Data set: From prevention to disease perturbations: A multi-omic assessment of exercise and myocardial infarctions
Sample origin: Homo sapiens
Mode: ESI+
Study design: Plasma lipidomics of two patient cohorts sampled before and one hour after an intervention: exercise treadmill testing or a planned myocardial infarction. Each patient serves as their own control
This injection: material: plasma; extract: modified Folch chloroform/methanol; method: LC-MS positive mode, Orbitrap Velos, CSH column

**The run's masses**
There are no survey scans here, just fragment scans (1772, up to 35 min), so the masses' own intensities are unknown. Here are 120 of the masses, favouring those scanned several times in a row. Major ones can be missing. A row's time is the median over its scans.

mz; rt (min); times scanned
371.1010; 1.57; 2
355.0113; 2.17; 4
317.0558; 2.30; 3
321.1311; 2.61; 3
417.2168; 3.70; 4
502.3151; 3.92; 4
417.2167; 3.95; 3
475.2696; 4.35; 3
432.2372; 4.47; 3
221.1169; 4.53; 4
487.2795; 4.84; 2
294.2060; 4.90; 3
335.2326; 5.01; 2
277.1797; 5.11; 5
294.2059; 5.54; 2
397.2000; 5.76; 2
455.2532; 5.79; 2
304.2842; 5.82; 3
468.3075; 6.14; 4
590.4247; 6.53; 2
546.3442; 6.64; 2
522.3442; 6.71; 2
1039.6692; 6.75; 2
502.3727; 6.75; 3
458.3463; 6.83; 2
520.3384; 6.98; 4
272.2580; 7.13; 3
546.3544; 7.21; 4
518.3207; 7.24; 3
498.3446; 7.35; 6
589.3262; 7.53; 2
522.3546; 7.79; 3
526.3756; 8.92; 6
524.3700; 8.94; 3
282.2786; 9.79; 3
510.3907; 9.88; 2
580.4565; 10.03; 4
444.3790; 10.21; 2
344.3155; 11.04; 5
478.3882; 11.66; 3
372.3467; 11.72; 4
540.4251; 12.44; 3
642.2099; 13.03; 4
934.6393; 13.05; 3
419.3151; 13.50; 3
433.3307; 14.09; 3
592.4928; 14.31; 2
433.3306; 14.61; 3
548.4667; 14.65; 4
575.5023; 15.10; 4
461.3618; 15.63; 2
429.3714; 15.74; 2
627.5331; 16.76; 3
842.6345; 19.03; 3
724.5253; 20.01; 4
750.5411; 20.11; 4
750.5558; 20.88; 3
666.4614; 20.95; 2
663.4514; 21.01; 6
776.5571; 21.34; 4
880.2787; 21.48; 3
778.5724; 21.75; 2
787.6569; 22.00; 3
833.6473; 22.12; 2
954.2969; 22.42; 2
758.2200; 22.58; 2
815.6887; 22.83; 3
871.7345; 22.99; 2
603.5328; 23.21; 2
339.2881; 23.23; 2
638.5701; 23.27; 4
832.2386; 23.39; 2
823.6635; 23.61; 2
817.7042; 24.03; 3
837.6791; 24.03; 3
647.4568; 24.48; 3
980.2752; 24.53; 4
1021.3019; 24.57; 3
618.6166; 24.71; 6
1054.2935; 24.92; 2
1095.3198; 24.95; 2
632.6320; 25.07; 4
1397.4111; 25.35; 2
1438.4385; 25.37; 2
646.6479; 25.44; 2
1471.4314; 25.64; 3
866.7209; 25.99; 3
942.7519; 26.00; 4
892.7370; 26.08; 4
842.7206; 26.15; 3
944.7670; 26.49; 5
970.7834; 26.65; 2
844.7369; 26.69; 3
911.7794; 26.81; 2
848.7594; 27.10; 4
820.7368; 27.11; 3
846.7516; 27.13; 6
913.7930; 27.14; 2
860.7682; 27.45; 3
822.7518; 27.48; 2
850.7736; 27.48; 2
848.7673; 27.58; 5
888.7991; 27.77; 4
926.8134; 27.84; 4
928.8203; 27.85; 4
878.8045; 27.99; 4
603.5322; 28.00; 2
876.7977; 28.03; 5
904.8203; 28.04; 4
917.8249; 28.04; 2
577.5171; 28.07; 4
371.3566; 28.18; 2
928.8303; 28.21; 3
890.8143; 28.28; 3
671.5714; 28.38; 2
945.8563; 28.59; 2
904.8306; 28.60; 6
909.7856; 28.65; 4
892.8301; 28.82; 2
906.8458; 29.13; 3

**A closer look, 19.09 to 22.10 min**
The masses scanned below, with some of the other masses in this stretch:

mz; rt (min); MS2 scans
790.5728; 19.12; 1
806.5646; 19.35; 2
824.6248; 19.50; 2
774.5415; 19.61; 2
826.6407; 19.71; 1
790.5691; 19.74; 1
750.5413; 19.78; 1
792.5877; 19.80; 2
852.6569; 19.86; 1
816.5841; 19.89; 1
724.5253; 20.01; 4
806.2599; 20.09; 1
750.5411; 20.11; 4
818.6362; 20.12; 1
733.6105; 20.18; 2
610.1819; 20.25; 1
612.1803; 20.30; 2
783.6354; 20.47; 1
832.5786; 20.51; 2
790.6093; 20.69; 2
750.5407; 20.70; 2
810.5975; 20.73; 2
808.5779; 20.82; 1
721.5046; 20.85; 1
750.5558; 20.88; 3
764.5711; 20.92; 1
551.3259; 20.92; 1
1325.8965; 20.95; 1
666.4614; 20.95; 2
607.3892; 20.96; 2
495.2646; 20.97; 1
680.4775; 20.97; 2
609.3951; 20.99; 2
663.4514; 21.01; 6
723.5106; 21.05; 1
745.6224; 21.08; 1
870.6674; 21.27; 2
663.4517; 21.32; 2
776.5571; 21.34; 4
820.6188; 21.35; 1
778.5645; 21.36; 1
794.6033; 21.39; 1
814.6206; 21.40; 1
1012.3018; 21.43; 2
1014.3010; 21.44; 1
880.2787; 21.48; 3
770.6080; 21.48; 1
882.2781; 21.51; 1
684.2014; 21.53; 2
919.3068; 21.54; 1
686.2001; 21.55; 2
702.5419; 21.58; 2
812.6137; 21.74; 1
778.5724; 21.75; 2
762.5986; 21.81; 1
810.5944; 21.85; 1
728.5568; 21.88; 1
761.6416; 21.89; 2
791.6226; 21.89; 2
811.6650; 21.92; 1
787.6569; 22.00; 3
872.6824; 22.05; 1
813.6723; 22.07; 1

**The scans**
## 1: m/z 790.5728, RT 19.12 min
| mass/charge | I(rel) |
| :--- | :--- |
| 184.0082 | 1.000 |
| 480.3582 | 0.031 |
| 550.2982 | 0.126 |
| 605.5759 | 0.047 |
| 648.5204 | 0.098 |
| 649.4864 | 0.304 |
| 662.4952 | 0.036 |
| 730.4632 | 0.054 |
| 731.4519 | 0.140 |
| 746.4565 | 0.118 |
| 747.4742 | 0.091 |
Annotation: Tentative composition C46H81NO7P+. A better scan would help confirm this.

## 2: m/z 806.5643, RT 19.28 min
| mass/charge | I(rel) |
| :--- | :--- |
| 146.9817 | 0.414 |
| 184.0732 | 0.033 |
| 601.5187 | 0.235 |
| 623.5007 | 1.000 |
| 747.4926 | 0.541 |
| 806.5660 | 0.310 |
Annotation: Probably PC 36:3, C44H82NO8P, as [M+Na]+. Estimated probability 0.83.
Annotated peaks: 806.5660 = C44H82NNaO8P+ precursor; 747.4926 = C41H73NaO8P+ (C3H9N lost); 601.5187 = C39H69O4+; 146.9817 = C2H5NaO4P+

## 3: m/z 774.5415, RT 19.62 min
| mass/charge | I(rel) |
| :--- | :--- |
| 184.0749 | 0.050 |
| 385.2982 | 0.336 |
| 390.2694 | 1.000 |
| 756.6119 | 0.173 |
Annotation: Tentative composition C45H77NO7P+. Estimated probability 0.84. Likely class: Glycerophospholipids. A better scan would help confirm this.
Annotated peaks: 385.2982 = C25H39NO2+•; 184.0749 = C12H10NO+

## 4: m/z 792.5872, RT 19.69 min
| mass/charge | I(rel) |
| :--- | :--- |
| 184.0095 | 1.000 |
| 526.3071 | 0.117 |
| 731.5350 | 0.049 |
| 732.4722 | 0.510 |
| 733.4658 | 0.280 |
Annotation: Tentative composition C46H83NO7P+. Some main peaks are unassigned, so the spectrum may be mixed.

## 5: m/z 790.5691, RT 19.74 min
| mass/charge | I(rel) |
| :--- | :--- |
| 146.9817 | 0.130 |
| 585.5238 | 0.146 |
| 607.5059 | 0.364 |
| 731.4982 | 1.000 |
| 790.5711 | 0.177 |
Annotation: Likely formula C44H82NO7P ([M+Na]+, ion C44H82NNaO7P+). Estimated probability 0.77. Likely class: Glycerophospholipids.
Annotated peaks: 790.5711 = C44H82NNaO7P+ precursor; 731.4982 = C41H73NaO7P+ (C3H9N lost); 585.5238 = C39H69O3+; 146.9817 = C2H5NaO4P+

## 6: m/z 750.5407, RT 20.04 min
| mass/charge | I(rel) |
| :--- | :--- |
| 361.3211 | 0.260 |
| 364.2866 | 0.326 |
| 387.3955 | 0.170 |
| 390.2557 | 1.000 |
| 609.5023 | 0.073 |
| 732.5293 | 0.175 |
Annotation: Tentative composition C43H77NO7P+. A better scan would help confirm this. Estimated probability 0.85.
Annotated peaks: 732.5293 = C43H75NO6P+ (H2O lost)

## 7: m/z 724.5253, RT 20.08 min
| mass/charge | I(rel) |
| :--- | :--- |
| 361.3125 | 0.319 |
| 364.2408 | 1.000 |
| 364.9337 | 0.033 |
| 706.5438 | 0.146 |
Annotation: Tentative composition C41H75NO7P+. Estimated probability 0.79. Likely class: Glycerophospholipids. A better scan would help confirm this.

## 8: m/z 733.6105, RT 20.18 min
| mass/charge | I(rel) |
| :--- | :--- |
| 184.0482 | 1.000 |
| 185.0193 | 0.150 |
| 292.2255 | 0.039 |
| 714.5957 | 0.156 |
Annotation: Formula candidates: C41H85N2O6S+ 0.24.

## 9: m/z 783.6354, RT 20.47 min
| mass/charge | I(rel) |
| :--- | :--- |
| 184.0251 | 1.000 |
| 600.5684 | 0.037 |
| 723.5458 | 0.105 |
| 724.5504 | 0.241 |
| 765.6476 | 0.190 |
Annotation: Likely formula C45H87N2O6P ([M+H]+, ion C45H88N2O6P+). A better scan would help confirm this. Estimated probability 0.91.

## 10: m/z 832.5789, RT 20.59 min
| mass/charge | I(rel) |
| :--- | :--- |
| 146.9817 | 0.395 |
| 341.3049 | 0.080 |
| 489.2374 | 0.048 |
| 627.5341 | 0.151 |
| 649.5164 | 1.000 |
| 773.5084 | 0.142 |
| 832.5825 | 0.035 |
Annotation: Tentatively the lipid PC 38:4 (C46H84NO8P, [M+Na]+). Estimated probability 0.50.
Annotated peaks: 832.5825 = C46H84NNaO8P+ precursor; 773.5084 = C43H75NaO8P+ (C3H9N lost); 489.2374 = C25H39NaO6P+; 341.3049 = C21H41O3+; 146.9817 = C2H5NaO4P+

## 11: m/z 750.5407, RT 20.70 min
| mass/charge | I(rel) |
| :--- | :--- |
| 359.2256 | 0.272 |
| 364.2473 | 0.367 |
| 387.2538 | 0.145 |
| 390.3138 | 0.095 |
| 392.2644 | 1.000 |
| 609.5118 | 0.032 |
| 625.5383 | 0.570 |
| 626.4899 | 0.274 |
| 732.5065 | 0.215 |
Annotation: Tentative composition C43H77NO7P+.

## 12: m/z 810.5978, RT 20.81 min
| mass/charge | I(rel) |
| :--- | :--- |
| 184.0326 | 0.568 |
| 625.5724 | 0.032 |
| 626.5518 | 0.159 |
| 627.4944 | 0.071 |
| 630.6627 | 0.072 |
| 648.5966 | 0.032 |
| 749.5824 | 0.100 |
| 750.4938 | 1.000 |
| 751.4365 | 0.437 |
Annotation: Tentative composition C46H85NO8P+. A better scan would help confirm this. Some main peaks are unassigned, so the spectrum may be mixed.

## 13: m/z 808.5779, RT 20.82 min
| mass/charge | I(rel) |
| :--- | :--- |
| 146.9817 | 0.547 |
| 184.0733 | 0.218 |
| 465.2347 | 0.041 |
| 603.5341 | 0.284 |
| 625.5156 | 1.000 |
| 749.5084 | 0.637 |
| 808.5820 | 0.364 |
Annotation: Tentative composition C44H84NNaO8P+. Estimated probability 0.64. Likely class: Glycerophospholipids.
Annotated peaks: 808.5820 = C44H84NNaO8P+ precursor; 749.5084 = C41H75NaO8P+ (C3H9N lost); 146.9817 = C2H5NaO4P+

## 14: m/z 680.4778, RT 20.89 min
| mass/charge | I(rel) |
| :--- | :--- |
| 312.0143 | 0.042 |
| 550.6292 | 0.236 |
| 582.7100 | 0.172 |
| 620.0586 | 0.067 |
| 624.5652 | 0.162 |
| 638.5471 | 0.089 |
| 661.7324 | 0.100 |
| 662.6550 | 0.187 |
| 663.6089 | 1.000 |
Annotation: Tentative composition C42H67NO4P+. This ion alone may not settle the call. Some main peaks are unassigned, so the spectrum may be mixed.

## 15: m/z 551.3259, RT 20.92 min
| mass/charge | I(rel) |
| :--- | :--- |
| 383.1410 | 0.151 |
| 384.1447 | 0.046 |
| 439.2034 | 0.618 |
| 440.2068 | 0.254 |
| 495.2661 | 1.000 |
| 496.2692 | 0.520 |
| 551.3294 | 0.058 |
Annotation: Likely formula C34H47O4P ([M+H]+, ion C34H48O4P+). Estimated probability 0.72.
Structure candidates for C34H47O4P [M+H]+, most likely first: bis(2,4-ditert-butylphenyl) phenyl phosphate, CC(C)(C)c1ccc(OP(=O)(Oc2ccccc2)Oc2ccc(C(C)(C)C)cc2C(C)(C)C)c(C(C)(C)C)c1 (28%); CC(C)(C)c1ccc(OP(=O)(Oc2ccc(C(C)(C)C)cc2)Oc2ccc(C(C)(C)C)cc2C(C)(C)C)cc1 (in silico) (3%); other (69%)
Annotated peaks: 551.3294 = C34H48O4P+ precursor; 495.2661 = C30H40O4P+ (C4H8 lost); 439.2034 = C26H32O4P+ (C8H16 lost); 383.1410 = C22H24O4P+ (C12H24 lost)

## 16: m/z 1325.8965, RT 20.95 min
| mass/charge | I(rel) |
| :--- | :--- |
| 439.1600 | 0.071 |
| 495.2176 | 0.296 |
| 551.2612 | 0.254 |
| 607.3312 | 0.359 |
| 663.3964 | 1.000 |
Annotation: Tentative composition C84H127O8P2+. This ion alone may not settle the call. Some main peaks are unassigned, so the spectrum may be mixed.

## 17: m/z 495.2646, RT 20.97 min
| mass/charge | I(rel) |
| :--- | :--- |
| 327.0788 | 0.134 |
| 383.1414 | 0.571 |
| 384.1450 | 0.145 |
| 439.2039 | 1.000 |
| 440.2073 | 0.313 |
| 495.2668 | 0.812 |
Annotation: Composition C30H40O4P+; not identified further. Estimated probability 1.00.
Annotated peaks: 495.2668 = C30H40O4P+ precursor; 439.2039 = C26H32O4P+ (C4H8 lost); 383.1414 = C22H24O4P+ (C8H16 lost); 327.0788 = C18H16O4P+ (C12H24 lost)

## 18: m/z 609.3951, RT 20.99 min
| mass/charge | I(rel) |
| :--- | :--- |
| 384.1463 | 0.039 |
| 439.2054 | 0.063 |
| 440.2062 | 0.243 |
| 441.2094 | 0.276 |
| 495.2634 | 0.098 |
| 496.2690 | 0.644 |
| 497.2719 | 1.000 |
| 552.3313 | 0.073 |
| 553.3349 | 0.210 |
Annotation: Tentative composition C38H56O4P+. What was isolated is the M+2 isotope of that ion.

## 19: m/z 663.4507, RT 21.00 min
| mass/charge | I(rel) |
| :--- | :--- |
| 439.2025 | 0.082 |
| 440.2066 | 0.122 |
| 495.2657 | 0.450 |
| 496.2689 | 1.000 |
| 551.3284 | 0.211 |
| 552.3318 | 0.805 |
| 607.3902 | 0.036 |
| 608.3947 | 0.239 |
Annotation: [M+H]+ of C42H63O4P, probably Tris(2,4-di-tert-butylphenyl)phosphate, CC(C)(C)c1ccc(OP(=O)(Oc2ccc(C(C)(C)C)cc2C(C)(C)C)Oc2ccc(C(C)(C)C)cc2C(C)(C)C)c(C(C)(C)C)c1.

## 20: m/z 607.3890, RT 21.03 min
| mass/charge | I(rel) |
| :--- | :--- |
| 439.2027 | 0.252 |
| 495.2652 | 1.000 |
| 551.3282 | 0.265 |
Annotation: Likely formula C38H55O4P ([M+H]+, ion C38H56O4P+). Estimated probability 0.88. Likely class: Organic phosphoric acids and derivatives.
Structure candidates for C38H55O4P [M+H]+, most likely first: CC(C)(C)c1ccc(OP(=O)(Oc2ccc(C(C)(C)C)cc2C(C)(C)C)Oc2ccc(C(C)(C)C)cc2C(C)(C)C)cc1 (in silico) (16%); (2-tert-butylphenyl) bis(2,4-ditert-butylphenyl) phosphate, CC(C)(C)c1ccc(OP(=O)(Oc2ccccc2C(C)(C)C)Oc2ccc(C(C)(C)C)cc2C(C)(C)C)c(C(C)(C)C)c1 (4%); other (80%)
Annotated peaks: 551.3282 = C34H48O4P+ (C4H8 lost); 495.2652 = C30H40O4P+ (C8H16 lost); 439.2027 = C26H32O4P+ (C12H24 lost)

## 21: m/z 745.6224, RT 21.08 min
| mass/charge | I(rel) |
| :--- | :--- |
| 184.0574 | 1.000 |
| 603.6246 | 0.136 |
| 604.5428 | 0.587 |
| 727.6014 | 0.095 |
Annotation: Tentative composition C42H86N2O6P+. A better scan would help confirm this. Some main peaks are unassigned, so the spectrum may be mixed.

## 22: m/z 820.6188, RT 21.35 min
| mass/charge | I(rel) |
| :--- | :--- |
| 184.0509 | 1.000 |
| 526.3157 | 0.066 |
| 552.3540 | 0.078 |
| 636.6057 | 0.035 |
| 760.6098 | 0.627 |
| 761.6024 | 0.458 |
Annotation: Tentative composition C48H87NO7P+. A better scan would help confirm this.

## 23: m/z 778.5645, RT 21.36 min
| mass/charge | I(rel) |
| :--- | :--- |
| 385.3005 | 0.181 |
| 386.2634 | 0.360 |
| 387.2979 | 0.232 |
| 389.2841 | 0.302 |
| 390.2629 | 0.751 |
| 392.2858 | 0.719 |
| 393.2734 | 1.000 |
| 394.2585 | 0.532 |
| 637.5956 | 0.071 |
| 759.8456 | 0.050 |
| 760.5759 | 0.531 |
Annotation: Tentative composition C45H79NO7P+. What was isolated is the M+2 isotope of that ion.

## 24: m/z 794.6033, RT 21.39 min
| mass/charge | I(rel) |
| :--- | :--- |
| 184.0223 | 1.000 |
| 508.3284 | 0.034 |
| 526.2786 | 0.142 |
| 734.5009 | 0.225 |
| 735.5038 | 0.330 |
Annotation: Tentative composition C44H86NNaO7P+. This ion alone may not settle the call.

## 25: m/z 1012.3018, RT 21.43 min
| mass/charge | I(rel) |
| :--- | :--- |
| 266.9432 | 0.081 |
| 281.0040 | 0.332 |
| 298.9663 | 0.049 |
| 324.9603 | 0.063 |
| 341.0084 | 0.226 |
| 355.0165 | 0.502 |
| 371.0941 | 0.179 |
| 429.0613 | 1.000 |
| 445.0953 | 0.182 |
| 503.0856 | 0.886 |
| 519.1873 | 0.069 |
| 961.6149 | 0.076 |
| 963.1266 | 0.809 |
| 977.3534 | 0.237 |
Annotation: Likely siloxane background ion. A better scan would help confirm this. Estimated probability 0.93.

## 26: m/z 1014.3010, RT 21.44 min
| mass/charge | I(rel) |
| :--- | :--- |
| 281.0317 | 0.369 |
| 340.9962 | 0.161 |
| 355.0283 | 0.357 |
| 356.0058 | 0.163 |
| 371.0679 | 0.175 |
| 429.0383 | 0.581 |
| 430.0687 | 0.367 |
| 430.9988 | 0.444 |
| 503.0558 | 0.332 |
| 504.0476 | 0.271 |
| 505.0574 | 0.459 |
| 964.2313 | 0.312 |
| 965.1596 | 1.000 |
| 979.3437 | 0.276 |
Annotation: Likely siloxane background ion. A better scan would help confirm this. Estimated probability 0.93.

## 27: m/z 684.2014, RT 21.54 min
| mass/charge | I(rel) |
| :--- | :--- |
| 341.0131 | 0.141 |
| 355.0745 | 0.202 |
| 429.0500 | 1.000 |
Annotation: Likely siloxane background ion. A better scan would help confirm this. Estimated probability 0.93.

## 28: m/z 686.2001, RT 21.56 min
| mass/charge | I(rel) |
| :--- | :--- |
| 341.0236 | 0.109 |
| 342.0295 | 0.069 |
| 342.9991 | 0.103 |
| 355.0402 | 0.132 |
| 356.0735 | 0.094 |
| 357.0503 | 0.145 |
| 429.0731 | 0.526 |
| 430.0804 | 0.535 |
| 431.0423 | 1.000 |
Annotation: Likely siloxane background ion. A better scan would help confirm this. Estimated probability 0.93.

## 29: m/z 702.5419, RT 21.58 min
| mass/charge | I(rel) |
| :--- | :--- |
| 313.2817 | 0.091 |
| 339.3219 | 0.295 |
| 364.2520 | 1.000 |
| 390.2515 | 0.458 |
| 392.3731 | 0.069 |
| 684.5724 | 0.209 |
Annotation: Tentative composition C39H77NO7P+. Estimated probability 0.82. Likely class: Glycerophospholipids. A better scan would help confirm this.

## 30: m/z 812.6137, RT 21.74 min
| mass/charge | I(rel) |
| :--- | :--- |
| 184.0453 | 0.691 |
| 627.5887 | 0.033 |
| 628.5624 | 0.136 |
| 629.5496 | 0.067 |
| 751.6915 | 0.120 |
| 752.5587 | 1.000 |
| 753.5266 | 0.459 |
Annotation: Composition C46H87NO8P+; not identified further. A better scan would help confirm this.

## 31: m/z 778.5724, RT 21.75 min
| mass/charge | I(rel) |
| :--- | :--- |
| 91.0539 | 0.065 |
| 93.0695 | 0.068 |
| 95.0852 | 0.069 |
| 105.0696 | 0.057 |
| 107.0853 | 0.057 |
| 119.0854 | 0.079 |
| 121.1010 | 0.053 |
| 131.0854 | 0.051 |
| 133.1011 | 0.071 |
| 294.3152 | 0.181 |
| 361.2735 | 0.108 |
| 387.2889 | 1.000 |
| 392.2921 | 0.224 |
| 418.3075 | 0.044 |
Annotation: Composition C45H81NO7P+; not identified further. Estimated probability 1.00. Likely class: Glycerophospholipids.
Annotated peaks: 418.3075 = C22H45NO4P+; 392.2921 = C20H43NO4P+; 387.2889 = C25H39O3+; 361.2735 = C23H37O3+; 294.3152 = C20H40N+; 133.1011 = C10H13+; 131.0854 = C10H11+; 121.1010 = C9H13+; 119.0854 = C9H11+; 107.0853 = C8H11+; 105.0696 = C8H9+; 95.0852 = C7H11+; 93.0695 = C7H9+; 91.0539 = C7H7+

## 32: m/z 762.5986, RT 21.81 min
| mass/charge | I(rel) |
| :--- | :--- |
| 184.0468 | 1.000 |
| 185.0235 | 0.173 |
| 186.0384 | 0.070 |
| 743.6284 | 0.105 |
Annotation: Tentative composition C42H85NO8P+.

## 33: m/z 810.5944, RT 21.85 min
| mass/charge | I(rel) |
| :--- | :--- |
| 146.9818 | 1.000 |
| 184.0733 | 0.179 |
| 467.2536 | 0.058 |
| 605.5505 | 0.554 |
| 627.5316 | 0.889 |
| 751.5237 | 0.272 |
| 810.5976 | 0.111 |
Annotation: Composition C44H86NNaO8P+; not identified further. A better scan would help confirm this. Estimated probability 0.92.
Annotated peaks: 810.5976 = C44H86NNaO8P+ precursor; 751.5237 = C41H77NaO8P+ (C3H9N lost); 605.5505 = C39H73O4+; 467.2536 = C23H41NaO6P+; 146.9818 = C2H5NaO4P+

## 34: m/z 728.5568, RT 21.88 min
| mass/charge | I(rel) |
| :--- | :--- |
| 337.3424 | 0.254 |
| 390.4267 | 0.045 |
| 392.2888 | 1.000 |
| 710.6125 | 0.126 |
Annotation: Tentative composition C41H79NO7P+. A better scan would help confirm this.

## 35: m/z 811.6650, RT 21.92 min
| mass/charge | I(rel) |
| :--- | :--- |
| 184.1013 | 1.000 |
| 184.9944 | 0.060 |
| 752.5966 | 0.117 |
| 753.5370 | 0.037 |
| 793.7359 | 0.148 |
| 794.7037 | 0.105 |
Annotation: Probably SM 42:3;O2, C47H91N2O6P, as [M+H]+. A better scan would help confirm this. Estimated probability 0.74.
Annotated peaks: 752.5966 = C44H83NO6P+ (C3H9N lost)

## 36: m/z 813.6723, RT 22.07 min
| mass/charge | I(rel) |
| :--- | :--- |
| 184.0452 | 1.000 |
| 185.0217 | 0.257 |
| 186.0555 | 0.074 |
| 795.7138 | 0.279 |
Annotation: Tentative composition C47H92N2O6P+. What was isolated is the M+2 isotope of that ion.

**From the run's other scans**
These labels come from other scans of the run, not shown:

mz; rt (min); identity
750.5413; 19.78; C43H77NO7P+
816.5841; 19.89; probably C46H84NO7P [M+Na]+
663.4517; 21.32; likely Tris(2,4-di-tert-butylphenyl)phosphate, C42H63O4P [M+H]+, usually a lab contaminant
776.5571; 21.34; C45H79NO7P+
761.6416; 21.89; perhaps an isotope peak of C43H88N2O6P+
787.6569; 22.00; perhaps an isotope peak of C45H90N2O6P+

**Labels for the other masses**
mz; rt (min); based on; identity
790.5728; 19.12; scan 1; tentatively C46H81NO7P+
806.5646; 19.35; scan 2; likely PC 36:3, C44H82NO8P [M+Na]+
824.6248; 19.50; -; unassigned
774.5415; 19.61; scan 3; tentatively C45H77NO7P+
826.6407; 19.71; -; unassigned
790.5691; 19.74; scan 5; probably C44H82NO7P [M+Na]+
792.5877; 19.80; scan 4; tentatively C46H83NO7P+ (the spectrum may be mixed)
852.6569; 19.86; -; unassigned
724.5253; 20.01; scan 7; tentatively C41H75NO7P+
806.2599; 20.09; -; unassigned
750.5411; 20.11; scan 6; tentatively C43H77NO7P+
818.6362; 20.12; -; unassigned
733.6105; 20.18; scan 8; unassigned
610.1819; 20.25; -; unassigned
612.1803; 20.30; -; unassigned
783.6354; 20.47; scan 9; probably C45H87N2O6P [M+H]+
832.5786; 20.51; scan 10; tentatively PC 38:4, C46H84NO8P [M+Na]+
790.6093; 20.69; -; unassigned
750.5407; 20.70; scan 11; tentatively C43H77NO7P+
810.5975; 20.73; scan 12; tentatively C46H85NO8P+ (the spectrum may be mixed)
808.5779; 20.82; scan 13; tentatively C44H84NNaO8P+
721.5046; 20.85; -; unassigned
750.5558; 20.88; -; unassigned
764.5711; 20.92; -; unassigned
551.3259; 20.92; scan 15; probably C34H47O4P [M+H]+
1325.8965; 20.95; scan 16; tentatively C84H127O8P2+ (the spectrum may be mixed)
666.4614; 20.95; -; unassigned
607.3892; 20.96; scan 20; probably C38H55O4P [M+H]+
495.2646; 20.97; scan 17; C30H40O4P+
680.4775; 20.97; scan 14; tentatively C42H67NO4P+ (the spectrum may be mixed)
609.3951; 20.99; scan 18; perhaps an isotope peak of C38H56O4P+
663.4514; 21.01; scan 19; likely Tris(2,4-di-tert-butylphenyl)phosphate, C42H63O4P [M+H]+, usually a lab contaminant
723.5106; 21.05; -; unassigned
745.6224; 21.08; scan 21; tentatively C42H86N2O6P+ (the spectrum may be mixed)
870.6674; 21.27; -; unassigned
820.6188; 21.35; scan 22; tentatively C48H87NO7P+
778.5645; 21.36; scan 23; perhaps an isotope peak of C45H79NO7P+
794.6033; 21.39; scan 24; tentatively C44H86NNaO7P+
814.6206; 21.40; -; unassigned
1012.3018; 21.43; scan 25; probably a siloxane background ion
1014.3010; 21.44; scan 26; probably a siloxane background ion
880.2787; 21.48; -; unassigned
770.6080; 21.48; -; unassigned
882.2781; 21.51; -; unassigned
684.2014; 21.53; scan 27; probably a siloxane background ion
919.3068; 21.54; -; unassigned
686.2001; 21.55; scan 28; probably a siloxane background ion
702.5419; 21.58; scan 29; tentatively C39H77NO7P+
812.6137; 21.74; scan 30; probably C46H87NO8P+
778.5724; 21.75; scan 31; C45H81NO7P+
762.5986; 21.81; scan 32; tentatively C42H85NO8P+
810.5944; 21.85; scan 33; probably C44H86NNaO8P+
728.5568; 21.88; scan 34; tentatively C41H79NO7P+
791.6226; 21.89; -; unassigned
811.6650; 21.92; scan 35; likely SM 42:3;O2, C47H91N2O6P [M+H]+
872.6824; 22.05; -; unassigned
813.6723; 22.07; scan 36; perhaps an isotope peak of C47H92N2O6P+